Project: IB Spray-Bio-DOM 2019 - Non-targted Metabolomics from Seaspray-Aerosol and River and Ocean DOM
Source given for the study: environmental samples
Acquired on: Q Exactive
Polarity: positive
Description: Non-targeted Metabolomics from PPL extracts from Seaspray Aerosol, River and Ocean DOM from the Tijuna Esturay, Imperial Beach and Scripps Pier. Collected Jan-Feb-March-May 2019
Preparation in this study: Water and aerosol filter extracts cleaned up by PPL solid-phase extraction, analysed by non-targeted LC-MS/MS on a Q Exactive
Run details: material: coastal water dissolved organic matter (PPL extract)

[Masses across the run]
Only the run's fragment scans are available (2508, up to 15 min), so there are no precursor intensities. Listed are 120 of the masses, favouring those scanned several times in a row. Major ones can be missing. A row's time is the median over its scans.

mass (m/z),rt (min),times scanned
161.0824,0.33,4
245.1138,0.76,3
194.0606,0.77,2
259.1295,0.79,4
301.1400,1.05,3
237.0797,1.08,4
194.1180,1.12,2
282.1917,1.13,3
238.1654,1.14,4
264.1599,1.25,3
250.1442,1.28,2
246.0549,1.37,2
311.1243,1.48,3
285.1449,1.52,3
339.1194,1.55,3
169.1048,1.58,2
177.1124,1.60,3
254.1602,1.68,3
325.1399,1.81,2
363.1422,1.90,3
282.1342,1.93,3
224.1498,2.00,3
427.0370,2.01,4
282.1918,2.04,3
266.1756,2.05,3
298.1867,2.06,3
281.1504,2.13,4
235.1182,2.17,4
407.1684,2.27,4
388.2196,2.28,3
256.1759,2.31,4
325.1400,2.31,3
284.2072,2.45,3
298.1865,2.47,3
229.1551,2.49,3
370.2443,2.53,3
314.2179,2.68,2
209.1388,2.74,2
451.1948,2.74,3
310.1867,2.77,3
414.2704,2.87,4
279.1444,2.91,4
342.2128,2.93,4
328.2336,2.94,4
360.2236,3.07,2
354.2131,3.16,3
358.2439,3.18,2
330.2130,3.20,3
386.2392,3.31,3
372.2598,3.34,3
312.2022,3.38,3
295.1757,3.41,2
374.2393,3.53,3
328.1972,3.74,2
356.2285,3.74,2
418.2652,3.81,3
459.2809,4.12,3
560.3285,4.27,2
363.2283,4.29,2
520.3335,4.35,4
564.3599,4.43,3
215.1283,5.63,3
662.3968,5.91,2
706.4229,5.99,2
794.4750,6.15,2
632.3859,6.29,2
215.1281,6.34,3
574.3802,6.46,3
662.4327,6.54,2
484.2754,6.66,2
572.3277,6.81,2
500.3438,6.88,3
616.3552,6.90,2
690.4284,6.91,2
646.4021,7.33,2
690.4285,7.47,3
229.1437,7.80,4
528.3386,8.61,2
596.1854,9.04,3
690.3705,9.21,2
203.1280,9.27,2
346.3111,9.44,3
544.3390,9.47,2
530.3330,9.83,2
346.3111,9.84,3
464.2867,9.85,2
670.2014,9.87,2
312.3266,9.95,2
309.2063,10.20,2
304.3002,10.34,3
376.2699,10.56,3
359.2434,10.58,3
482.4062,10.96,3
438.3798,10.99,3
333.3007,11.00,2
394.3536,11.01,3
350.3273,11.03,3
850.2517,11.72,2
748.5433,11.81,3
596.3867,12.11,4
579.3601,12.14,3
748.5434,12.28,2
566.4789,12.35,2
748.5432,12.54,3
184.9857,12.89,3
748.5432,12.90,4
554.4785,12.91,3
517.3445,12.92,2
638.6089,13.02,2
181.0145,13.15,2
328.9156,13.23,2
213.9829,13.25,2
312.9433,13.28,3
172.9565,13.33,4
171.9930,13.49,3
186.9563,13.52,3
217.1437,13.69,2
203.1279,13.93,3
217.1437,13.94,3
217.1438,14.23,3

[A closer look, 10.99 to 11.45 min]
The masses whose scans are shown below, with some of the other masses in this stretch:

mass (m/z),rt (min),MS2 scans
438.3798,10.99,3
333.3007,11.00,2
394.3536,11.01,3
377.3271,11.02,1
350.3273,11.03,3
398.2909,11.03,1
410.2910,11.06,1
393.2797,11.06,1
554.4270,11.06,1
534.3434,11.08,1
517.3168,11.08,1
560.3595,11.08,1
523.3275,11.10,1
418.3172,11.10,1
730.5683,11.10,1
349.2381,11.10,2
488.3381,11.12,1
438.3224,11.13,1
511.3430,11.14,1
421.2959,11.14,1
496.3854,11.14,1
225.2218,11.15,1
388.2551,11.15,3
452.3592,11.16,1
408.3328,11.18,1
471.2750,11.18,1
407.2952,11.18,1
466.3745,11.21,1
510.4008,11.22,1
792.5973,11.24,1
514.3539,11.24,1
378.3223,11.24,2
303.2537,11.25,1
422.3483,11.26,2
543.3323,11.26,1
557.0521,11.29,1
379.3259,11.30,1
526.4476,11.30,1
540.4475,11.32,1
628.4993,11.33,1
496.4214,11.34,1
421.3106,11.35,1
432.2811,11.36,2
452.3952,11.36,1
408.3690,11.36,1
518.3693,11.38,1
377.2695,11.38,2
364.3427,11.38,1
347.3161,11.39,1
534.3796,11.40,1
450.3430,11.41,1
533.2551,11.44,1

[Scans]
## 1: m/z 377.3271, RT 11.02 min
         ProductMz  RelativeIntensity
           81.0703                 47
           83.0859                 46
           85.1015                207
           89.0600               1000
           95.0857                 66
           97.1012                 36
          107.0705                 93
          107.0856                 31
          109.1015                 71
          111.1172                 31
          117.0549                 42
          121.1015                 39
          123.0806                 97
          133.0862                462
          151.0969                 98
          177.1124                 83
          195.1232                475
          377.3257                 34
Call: Assigned ions: 195.1232 C8H19O5+, 151.0969 C6H15O4+, 123.0806 C8H11O+, 109.1015 C8H13+, 107.0705 C4H11O3+, 85.1015 C6H13+. [M+H]+ of C21H44O5; a weak lead is 2-[2-[2-(2-tridecoxyethoxy)ethoxy]ethoxy]ethanol, CCCCCCCCCCCCCOCCOCCOCCOCCO or something close to it. (p = 0.61) Class: Organooxygen compounds.

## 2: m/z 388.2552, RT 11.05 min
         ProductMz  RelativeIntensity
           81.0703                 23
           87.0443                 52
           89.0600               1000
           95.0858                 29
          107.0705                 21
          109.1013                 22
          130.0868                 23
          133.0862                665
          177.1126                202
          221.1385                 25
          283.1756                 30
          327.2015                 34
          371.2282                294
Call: Assigned product ions: 371.2282 C16H35O9+, 177.1126 C8H17O4+, 89.0600 C4H9O2+. [M+NH4]+ of C16H34O9: Octaethylene glycol, OCCOCCOCCOCCOCCOCCOCCOCCO, or an isomer much like it. (p = 0.93).
Ranked candidates for C16H34O9 [M+NH4]+:
- 45% Octaethylene glycol, OCCOCCOCCOCCOCCOCCOCCOCCO
- 55% other

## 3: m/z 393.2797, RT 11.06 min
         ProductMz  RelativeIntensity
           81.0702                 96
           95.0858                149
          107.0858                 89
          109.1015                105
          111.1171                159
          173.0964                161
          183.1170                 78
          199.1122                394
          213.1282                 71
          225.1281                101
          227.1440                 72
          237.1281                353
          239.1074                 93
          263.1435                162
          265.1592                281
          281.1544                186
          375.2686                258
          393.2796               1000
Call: Assigned ions: 375.2686 C27H35O+, 281.1544 C19H21O2+, 265.1592 C19H21O+, 263.1435 C19H19O+, 237.1281 C17H17O+, 199.1122 C14H15O+. Ion formula C27H37O2+; adduct and structure open. (p = 0.97)

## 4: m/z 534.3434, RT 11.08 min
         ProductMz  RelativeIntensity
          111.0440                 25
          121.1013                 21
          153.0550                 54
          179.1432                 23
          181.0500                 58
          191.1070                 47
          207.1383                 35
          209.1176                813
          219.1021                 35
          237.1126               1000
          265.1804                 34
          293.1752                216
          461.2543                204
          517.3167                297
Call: C30H48NO7+; most likely C30H44O7 as [M+NH4]+. No structure assigned. (p = 0.93)

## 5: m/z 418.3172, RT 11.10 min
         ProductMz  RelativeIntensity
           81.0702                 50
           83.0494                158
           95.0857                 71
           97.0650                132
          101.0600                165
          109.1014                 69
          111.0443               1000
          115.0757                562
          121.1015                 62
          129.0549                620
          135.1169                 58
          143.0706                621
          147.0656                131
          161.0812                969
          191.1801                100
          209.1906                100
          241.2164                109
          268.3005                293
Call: Assigned ions: 161.0812 C7H13O4+, 143.0706 C7H11O3+, 111.0443 C6H7O2+. Ion formula C22H44NO6+; adduct and structure open. (p = 1.00)

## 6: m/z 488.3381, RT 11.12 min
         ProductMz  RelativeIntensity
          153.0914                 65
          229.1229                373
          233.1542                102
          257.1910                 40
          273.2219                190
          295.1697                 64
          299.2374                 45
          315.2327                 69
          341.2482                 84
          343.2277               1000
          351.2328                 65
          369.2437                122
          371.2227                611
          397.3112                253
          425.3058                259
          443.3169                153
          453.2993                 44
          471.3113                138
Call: Peaks explained: 371.2227 C23H31O4+, 343.2277 C22H31O3+, 229.1229 C15H17O2+. Ion formula C29H46NO5+; adduct and structure open. (p = 0.99)

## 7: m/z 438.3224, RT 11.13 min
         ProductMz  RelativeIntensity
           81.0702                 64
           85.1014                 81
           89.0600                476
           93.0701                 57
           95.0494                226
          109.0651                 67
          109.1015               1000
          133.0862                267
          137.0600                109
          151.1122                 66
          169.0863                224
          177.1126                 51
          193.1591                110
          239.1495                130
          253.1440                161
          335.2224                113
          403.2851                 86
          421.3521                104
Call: Fragments: 253.1440 C14H21O4+, 169.0863 C9H13O3+, 109.1015 C8H13+, 95.0494 C6H7O+. C25H44NO5+; most likely C25H40O5 as [M+NH4]+. No structure assigned. (p = 0.87)

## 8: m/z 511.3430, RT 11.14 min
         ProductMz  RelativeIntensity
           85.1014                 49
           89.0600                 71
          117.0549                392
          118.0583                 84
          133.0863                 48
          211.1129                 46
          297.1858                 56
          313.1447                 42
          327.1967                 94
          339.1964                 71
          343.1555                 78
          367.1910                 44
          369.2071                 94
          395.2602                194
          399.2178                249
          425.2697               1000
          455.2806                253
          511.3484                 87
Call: Precursor loses C4H8 to 455.2806. Assigned ions: 455.2806 C28H39O5+, 425.2697 C27H37O4+, 399.2178 C24H31O5+, 117.0549 C5H9O3+. C32H47O5+; most likely C32H46O5 as [M+H]+. No structure assigned. (p = 0.86)

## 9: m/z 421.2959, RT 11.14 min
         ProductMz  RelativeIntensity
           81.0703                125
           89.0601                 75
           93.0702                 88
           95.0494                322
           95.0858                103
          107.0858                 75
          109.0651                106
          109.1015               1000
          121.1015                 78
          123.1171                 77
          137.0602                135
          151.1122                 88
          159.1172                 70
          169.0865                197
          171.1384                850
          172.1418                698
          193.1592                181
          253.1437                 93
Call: Comes out with scan 7, and the two masses fit one molecule, C25H40O5, as [M+NH4]+ there and [M+H]+ here. That would make the ion C25H41O5+.

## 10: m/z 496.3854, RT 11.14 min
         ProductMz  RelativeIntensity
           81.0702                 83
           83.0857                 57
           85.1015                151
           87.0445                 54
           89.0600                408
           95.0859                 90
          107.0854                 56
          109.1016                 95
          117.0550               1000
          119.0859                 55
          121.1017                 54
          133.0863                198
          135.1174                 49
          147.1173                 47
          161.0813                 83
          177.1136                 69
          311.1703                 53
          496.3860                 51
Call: [M+NH4]+ of C25H50O8; a weak lead is CCCCCCCCCCCCOCCOCCOCCOCCOCCOCC(=O)OC or something close to it. (p = 0.51).
Ranked candidates for C25H50O8 [M+NH4]+:
- 27% CCCCCCCCCCCCOCCOCCOCCOCCOCCOCC(=O)OC
- 73% other

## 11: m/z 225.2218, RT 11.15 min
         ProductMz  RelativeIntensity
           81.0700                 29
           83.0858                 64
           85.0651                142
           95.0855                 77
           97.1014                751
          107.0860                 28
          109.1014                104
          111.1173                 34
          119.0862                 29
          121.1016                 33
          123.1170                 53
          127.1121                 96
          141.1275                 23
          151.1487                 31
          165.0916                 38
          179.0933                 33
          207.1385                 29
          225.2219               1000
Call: Fragment formulas: 97.1014 C7H13+, 85.0651 C5H9O+. Ion formula C15H29O+; adduct and structure open. (p = 0.98)

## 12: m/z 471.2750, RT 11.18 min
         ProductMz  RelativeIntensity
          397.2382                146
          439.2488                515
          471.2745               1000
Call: Ion formula probably C28H39O6+. (p = 0.59)

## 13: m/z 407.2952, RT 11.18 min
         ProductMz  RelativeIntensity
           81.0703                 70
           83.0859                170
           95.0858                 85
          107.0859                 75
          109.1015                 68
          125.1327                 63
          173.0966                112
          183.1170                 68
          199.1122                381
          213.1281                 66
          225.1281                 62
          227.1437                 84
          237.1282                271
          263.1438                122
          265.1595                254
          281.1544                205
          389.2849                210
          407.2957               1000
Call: Assigned ions: 237.1282 C17H17O+, 199.1122 C14H15O+. Ion formula C28H39O2+; adduct and structure open. (p = 0.97)

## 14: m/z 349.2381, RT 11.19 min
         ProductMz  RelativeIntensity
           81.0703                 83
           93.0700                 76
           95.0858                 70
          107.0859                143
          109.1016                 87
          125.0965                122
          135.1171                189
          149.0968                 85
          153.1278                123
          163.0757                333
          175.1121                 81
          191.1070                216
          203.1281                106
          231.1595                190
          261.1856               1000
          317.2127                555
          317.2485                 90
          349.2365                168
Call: Precursor loses CH4O to 317.2127. Assigned product ions: 261.1856 C17H25O2+, 163.0757 C10H11O2+. C21H33O4+; most likely C21H32O4 as [M+H]+. No structure assigned. (p = 0.90)

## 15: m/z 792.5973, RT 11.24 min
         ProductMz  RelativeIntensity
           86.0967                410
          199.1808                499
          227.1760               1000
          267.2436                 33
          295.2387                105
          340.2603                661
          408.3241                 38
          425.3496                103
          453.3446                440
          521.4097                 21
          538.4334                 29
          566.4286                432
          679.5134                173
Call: Ion formula probably C42H78N7O7+. (p = 0.61).
Ranked candidates for C42H77N7O7 [M+H]+:
- 14% CC(C)CC1NC(=O)C(CC(C)C)NC(=O)C(CC(C)C)NC(=O)C(CC(C)C)NC(=O)C(CC(C)C)NC(=O)C(CC(C)C)NC(=O)C(CC(C)C)NC1=O (in silico)
- 86% other

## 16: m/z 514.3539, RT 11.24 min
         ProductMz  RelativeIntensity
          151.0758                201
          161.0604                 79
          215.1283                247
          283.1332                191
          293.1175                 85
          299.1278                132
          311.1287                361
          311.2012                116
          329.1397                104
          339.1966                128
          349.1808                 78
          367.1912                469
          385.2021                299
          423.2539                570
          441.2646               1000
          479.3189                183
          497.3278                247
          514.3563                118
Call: Precursor loses NH3 to 497.3278. Ion formula probably C31H48NO5+. (p = 0.65)

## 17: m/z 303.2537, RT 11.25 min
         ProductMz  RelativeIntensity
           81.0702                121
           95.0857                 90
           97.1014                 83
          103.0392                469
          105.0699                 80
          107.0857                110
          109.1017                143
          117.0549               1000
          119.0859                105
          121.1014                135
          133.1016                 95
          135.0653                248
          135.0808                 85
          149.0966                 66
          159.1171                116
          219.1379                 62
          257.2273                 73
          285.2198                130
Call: Ion formula probably C17H35O4+. This ion alone may not settle the call. (p = 0.83)

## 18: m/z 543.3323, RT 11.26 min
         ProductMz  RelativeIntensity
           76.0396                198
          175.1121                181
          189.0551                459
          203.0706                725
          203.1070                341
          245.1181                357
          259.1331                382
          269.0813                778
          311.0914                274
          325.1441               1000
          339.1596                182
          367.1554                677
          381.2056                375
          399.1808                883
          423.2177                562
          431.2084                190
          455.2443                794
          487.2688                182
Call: Precursor loses C4H8 to 487.2688. Ion formula probably C32H47O7+. (p = 0.81)

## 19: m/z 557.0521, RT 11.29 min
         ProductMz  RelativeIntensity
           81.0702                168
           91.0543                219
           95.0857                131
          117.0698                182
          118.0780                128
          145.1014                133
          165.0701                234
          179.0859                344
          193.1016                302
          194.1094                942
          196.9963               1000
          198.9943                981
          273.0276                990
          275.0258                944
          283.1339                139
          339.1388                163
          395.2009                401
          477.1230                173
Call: Fragments with one fitting formula: 145.1014 C11H13+, 117.0698 C9H9+, 95.0857 C7H11+, 91.0543 C7H7+, 81.0702 C6H9+. Often a marker: 91.0543 (benzyl or tropylium); isomers are possible.

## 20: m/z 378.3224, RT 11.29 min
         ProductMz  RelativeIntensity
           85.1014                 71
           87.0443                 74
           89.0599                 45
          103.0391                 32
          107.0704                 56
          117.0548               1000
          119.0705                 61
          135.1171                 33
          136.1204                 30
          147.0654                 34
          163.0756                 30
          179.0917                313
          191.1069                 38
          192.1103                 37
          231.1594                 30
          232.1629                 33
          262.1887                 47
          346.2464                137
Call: Assigned product ions: 179.0917 C7H15O5+, 117.0548 C5H9O3+, 87.0443 C4H7O2+, 85.1014 C6H13+. [M+NH4]+ of C20H40O5; a weak lead is methyl 2-[2-(2-tridecoxyethoxy)ethoxy]acetate, CCCCCCCCCCCCCOCCOCCOCC(=O)OC or something close to it. (p = 0.51)

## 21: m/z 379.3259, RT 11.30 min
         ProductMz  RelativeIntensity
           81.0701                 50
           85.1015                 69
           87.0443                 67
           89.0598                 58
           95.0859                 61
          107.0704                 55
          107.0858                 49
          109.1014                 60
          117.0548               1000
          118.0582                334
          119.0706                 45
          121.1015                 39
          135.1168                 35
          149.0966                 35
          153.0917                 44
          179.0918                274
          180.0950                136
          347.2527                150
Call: Fragments with one fitting formula: 117.0548 C5H9O3+, 109.1014 C8H13+, 95.0859 C7H11+, 87.0443 C4H7O2+, 85.1015 C6H13+.

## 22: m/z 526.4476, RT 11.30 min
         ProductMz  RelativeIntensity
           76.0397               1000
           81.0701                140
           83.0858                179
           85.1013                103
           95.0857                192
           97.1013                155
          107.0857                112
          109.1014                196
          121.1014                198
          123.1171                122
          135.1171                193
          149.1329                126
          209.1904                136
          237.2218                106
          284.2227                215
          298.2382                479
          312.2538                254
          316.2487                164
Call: Ion formula C31H60NO5+; adduct and structure open. (p = 1.00) Class: Carboxylic acids and derivatives.

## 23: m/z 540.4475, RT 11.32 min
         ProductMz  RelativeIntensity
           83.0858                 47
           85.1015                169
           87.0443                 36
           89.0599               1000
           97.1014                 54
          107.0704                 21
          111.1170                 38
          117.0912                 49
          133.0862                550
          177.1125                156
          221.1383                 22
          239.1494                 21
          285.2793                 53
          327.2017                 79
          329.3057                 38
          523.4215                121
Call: C28H62NO8+; most likely C28H58O8 as [M+NH4]+. No structure assigned. (p = 0.99). Class: Organooxygen compounds.
Ranked candidates for C28H58O8 [M+NH4]+:
- 50% CCCCCCCCCCCCCCOCCOCCOCCOCCOCCOCCOCCO
- 50% other

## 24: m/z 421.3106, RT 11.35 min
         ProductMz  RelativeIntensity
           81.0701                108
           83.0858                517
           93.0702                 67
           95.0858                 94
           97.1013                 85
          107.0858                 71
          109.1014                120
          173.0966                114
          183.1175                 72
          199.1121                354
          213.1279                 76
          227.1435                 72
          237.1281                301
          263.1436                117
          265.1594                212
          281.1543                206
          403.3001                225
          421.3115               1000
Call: Ion formula C29H41O2+; adduct and structure open. (p = 0.94)

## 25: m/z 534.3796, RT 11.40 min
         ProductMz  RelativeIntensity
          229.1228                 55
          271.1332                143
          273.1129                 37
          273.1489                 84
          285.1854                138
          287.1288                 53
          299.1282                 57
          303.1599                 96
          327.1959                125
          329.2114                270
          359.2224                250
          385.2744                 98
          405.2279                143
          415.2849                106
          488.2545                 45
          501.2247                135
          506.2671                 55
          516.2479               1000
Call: C31H52NO6+; most likely C31H48O6 as [M+NH4]+. No structure assigned.

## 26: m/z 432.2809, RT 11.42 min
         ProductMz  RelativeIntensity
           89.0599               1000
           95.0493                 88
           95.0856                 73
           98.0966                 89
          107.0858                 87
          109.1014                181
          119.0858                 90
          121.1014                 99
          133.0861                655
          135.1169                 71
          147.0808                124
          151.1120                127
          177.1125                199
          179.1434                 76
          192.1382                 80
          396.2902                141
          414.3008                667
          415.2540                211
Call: Precursor loses NH3 to 415.2540. [M+NH4]+ of C18H38O10, probably Nonaethylene glycol, OCCOCCOCCOCCOCCOCCOCCOCCOCCO. A better scan would help confirm this. (p = 0.81).
Ranked candidates for C18H38O10 [M+NH4]+:
- 81% Nonaethylene glycol, OCCOCCOCCOCCOCCOCCOCCOCCOCCO
- 19% other

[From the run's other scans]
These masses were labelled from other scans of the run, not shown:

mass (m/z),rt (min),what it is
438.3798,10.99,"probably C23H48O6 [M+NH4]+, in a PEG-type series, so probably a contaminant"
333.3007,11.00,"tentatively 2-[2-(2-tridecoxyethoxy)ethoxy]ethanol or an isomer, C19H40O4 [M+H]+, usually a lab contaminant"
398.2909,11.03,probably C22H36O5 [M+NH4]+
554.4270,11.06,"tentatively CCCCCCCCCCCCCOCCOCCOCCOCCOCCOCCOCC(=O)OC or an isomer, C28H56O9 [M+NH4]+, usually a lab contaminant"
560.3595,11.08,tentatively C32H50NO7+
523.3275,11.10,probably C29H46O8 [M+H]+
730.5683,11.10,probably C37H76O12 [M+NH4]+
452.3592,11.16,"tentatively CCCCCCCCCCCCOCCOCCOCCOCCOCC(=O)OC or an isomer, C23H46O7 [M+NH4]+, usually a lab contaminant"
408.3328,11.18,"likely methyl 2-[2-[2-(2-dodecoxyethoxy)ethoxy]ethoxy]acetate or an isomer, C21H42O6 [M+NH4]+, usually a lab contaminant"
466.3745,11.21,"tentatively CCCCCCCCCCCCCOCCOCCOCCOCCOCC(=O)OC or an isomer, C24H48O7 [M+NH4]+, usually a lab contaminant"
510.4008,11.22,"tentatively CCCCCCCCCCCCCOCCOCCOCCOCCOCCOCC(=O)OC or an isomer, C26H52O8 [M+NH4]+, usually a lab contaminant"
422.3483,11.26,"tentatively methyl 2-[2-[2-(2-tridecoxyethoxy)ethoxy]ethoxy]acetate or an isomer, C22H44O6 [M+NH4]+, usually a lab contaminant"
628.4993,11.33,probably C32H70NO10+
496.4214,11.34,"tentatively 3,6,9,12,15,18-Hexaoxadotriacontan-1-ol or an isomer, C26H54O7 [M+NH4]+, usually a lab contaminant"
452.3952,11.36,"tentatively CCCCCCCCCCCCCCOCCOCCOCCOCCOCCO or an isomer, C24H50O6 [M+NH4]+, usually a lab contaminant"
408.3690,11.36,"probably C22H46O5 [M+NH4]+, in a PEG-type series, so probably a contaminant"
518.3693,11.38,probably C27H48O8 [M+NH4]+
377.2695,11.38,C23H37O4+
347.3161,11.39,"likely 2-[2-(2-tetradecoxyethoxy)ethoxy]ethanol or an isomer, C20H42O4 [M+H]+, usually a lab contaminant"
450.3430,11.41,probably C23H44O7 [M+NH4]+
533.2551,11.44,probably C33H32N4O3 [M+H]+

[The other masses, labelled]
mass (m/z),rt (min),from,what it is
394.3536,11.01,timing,"probably [M+NH4]+ of the molecule that gives 377.3271 (C21H44O5), usually a lab contaminant"
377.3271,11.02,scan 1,"tentatively 2-[2-[2-(2-tridecoxyethoxy)ethoxy]ethoxy]ethanol or an isomer, C21H44O5 [M+H]+, usually a lab contaminant"
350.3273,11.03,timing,"probably [M+NH4]+ of the molecule that gives 333.3007 (tentatively 2-[2-(2-tridecoxyethoxy)ethoxy]ethanol or an isomer), usually a lab contaminant"
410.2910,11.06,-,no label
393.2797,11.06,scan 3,C27H37O2+
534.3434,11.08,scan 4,probably C30H44O7 [M+NH4]+
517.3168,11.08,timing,probably [M+H]+ of the molecule that gives 534.3434 (C30H44O7)
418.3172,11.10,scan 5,C22H44NO6+
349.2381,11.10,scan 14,probably C21H32O4 [M+H]+
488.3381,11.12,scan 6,C29H46NO5+
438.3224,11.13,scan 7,probably C25H40O5 [M+NH4]+
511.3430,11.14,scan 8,probably C32H46O5 [M+H]+
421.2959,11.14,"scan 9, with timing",probably [M+H]+ of the molecule that gives 438.3224 (C25H40O5)
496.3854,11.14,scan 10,"tentatively CCCCCCCCCCCCOCCOCCOCCOCCOCCOCC(=O)OC or an isomer, C25H50O8 [M+NH4]+, usually a lab contaminant"
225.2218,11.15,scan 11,C15H29O+
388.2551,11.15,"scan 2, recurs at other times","Octaethylene glycol or an isomer, C16H34O9 [M+NH4]+, usually a lab contaminant (perhaps background, or a peak's tail)"
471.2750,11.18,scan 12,tentatively C28H39O6+
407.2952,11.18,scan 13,C28H39O2+
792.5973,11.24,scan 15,tentatively C42H78N7O7+
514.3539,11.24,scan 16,tentatively C31H48NO5+
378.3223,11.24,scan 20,"tentatively methyl 2-[2-(2-tridecoxyethoxy)ethoxy]acetate or an isomer, C20H40O5 [M+NH4]+, usually a lab contaminant"
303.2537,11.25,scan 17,tentatively C17H35O4+
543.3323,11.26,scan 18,tentatively C32H47O7+
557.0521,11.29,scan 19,no label
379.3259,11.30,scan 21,no label
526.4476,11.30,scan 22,C31H60NO5+
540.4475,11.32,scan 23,"probably C28H58O8 [M+NH4]+, in a PEG-type series, so probably a contaminant"
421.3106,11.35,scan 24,C29H41O2+
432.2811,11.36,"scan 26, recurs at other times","likely Nonaethylene glycol, C18H38O10 [M+NH4]+, usually a lab contaminant (perhaps background, or a peak's tail)"
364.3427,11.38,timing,"probably [M+NH4]+ of the molecule that gives 347.3161 (likely 2-[2-(2-tetradecoxyethoxy)ethoxy]ethanol or an isomer), usually a lab contaminant"
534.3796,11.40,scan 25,probably C31H48O6 [M+NH4]+

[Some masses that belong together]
- At 11.00 min, 2 masses probably come from one molecule, tentatively 2-[2-(2-tridecoxyethoxy)ethoxy]ethanol or an isomer (C19H40O4), usually a lab contaminant: 333.3007 [M+H]+ and 350.3273 [M+NH4]+.
- At 11.02 min, 2 masses probably come from one molecule, tentatively 2-[2-[2-(2-tridecoxyethoxy)ethoxy]ethoxy]ethanol or an isomer (C21H44O5), usually a lab contaminant: 377.3271 [M+H]+ and 394.3536 [M+NH4]+.
- At 11.08 min, 2 masses probably come from one molecule, C30H44O7: 534.3434 [M+NH4]+ and 517.3168 [M+H]+.
- At 11.13 min, 2 masses probably come from one molecule, C25H40O5: 438.3224 [M+NH4]+ and 421.2959 [M+H]+.
- At 11.39 min, 2 masses probably come from one molecule, likely 2-[2-(2-tetradecoxyethoxy)ethoxy]ethanol or an isomer (C20H42O4), usually a lab contaminant: 347.3161 [M+H]+ and 364.3427 [M+NH4]+.